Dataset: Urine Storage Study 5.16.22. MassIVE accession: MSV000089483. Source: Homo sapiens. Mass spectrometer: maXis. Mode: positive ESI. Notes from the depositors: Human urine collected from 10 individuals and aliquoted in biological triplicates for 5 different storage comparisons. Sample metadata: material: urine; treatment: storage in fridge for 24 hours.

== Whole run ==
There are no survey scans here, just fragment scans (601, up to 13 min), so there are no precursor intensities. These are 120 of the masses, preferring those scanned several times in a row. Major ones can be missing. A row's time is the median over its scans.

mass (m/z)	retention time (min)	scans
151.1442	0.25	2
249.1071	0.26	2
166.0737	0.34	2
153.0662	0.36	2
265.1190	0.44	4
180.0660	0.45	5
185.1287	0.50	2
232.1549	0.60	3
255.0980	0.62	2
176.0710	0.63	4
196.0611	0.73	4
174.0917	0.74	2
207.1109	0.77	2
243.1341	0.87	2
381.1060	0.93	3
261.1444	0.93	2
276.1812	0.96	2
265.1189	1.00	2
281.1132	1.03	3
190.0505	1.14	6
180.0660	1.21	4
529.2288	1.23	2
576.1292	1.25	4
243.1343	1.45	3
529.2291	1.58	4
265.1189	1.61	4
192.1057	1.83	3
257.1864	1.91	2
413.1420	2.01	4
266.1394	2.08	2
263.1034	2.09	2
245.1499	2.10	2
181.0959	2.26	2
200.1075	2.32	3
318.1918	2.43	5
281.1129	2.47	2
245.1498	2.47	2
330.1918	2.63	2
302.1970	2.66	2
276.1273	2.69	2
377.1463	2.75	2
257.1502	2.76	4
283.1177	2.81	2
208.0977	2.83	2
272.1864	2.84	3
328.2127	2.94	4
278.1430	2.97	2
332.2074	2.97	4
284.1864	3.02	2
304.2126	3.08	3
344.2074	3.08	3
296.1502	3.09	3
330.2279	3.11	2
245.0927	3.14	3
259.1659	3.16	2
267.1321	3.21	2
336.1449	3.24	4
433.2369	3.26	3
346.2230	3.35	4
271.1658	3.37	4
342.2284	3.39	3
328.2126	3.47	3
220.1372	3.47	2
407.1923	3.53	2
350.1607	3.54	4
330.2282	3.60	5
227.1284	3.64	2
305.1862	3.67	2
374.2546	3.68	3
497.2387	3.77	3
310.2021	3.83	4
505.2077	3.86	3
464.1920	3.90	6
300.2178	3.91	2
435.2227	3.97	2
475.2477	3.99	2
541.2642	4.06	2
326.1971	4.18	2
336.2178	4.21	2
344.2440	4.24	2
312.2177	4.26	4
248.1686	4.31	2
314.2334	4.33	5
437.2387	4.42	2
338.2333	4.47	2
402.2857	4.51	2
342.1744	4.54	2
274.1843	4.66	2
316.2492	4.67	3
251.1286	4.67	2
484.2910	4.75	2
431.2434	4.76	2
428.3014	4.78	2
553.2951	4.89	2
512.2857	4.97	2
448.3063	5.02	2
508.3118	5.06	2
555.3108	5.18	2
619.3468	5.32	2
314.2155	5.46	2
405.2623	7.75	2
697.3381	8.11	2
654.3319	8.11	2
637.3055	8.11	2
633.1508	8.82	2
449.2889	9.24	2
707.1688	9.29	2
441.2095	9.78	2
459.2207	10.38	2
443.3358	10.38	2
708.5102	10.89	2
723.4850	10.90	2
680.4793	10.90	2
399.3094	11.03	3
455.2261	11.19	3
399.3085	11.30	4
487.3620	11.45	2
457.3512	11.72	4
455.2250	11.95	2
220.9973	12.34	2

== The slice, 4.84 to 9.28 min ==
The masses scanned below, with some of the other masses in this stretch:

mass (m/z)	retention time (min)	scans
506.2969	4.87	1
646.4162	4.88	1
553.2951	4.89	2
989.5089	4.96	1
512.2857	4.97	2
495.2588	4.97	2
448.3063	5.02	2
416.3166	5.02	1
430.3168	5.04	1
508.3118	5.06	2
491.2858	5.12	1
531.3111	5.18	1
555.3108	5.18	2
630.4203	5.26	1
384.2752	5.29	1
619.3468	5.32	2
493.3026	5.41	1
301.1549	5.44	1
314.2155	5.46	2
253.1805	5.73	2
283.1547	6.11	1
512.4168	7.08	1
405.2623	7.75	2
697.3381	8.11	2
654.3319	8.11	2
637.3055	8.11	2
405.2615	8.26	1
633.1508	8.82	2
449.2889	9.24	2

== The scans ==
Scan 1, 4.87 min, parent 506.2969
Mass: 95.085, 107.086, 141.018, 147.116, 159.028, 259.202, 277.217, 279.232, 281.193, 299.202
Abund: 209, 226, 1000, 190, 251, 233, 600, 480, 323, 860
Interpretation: Ion C24H44NO10+, likely [M+NH4]+ of C24H40O10; structure open.
Peak assignments:
95.085 C7H11+
107.086 C8H11+
141.018 C6H5O4+
147.116 C11H15+
277.217 C18H29O2+
279.232 C18H31O2+

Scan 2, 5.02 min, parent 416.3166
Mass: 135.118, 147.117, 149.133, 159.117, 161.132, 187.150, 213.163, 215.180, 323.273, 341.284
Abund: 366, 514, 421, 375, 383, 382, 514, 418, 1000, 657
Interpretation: Likely Glycolithocholic acid, CC(CCC(=O)NCC(=O)O)C1CCC2C3CCC4CC(O)CCC4(C)C3CCC12C or a close isomer (C26H43NO4, [M+H-H2O]+). Class: Steroids and steroid derivatives.
Peak assignments:
135.118 C10H15+
147.117 C11H15+
149.133 C11H17+
159.117 C12H15+
215.180 C16H23+
323.273 C24H35+ loss of C2H7NO3
Ranked candidates:
31% Glycolithocholic acid, CC(CCC(=O)NCC(=O)O)C1CCC2C3CCC4CC(O)CCC4(C)C3CCC12C as [M+H-H2O]+
3% CC(CCC(=O)NCC(=O)O)C1CCC2C3CCC4CC=CCC4(C)C3CCC12C as [M+H]+ (in silico)
66% not listed

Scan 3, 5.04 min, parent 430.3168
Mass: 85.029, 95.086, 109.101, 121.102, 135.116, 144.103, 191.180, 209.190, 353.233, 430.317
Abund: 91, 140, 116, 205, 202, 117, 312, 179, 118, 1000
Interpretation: Ion C23H44NO6+, likely [M+H]+ of C23H43NO6; structure open. Class: Fatty Acyls.
Peak assignments:
85.029 C4H5O2+
95.086 C7H11+
109.101 C8H13+
121.102 C9H13+
135.116 C10H15+
144.103 C7H14NO2+
191.180 C14H23+
209.190 C14H25O+
353.233 C20H33O5+
430.317 C23H44NO6+ (precursor)

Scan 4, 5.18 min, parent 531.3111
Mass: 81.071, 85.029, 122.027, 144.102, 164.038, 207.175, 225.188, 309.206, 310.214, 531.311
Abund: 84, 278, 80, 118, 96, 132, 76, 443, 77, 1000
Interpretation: Fragments with one fitting formula: 85.029 C4H5O2+.

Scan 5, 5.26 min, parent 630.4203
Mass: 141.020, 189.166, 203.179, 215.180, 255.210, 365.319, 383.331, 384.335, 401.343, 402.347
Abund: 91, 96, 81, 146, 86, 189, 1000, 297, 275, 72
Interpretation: Ion C33H60NO10+, likely [M+NH4]+ of C33H56O10; structure open. Much of the strong signal is not assigned to this ion.

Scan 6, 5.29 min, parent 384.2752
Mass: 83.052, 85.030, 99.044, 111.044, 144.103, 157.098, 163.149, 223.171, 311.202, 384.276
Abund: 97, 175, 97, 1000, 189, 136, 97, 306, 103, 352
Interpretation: A weak lead: CAR 14:2;O, C21H37NO5, [M+H]+.
Peak assignments:
99.044 C5H7O2+
111.044 C6H7O2+
144.103 C7H14NO2+
163.149 C12H19+
223.171 C14H23O2+ loss of C7H15NO3
384.276 C21H38NO5+ (precursor)

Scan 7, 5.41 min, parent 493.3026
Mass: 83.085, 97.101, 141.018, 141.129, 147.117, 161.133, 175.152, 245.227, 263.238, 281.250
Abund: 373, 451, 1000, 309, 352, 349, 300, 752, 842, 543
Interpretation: Ion C24H45O10+, likely [M+H]+ of C24H44O10; structure open.
Peak assignments:
83.085 C6H11+
97.101 C7H13+
141.018 C6H5O4+
141.129 C9H17O+
147.117 C11H15+
161.133 C12H17+
245.227 C18H29+
263.238 C18H31O+

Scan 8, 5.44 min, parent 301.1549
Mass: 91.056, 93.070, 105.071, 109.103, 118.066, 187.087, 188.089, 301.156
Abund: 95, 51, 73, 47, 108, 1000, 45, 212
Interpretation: Ion C17H21N2O3+, likely [M+H]+ of C17H20N2O3; structure open.
Peak assignments:
93.070 C7H9+
105.071 C8H9+ loss of C9H12N2O3
118.066 C8H8N+ loss of C9H13NO3
187.087 C11H11N2O+ loss of C6H10O2
301.156 C17H21N2O3+ (precursor)

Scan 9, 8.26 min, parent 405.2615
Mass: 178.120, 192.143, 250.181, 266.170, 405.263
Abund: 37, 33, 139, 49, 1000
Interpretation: Tentative composition C22H38NaO5+. This scan alone may not settle the call.

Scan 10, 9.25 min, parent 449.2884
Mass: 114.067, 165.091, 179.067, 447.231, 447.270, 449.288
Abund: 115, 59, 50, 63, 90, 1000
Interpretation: Tentative composition C24H42NaO6+. This ion alone may not settle the call.

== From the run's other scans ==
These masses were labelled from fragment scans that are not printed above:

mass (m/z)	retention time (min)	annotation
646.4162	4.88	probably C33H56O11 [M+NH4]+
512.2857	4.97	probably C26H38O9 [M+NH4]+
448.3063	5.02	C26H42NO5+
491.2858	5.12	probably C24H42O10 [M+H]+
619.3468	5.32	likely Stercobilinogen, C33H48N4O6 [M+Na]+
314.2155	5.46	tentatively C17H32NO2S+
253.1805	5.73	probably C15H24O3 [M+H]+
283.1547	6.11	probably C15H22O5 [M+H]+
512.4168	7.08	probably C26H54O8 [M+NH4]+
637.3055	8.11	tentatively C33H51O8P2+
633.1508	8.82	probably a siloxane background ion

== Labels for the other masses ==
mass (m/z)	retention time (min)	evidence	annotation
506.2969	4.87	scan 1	probably C24H40O10 [M+NH4]+
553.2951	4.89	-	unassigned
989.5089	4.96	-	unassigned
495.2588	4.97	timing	probably [M+H]+ of the molecule that gives 512.2857 (C26H38O9)
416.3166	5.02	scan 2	likely Glycolithocholic acid or an isomer, C26H43NO4 [M+H-H2O]+
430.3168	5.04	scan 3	probably C23H43NO6 [M+H]+
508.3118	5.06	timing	probably [M+NH4]+ of the molecule that gives 491.2858 (C24H42O10)
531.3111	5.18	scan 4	unassigned
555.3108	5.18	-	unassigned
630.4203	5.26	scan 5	probably C33H56O10 [M+NH4]+ (the spectrum may be mixed)
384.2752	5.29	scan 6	tentatively CAR 14:2;O, C21H37NO5 [M+H]+
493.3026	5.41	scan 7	probably C24H44O10 [M+H]+
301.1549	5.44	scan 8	probably C17H20N2O3 [M+H]+
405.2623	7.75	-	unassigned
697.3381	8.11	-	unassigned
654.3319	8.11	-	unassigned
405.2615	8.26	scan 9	tentatively C22H38NaO5+
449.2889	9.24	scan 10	tentatively C24H42NaO6+

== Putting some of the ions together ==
- At 4.97 min, 2 masses probably come from one molecule, C26H38O9: 512.2857 [M+NH4]+ and 495.2588 [M+H]+.
- At 5.12 min, 2 masses probably come from one molecule, C24H42O10: 491.2858 [M+H]+ and 508.3118 [M+NH4]+.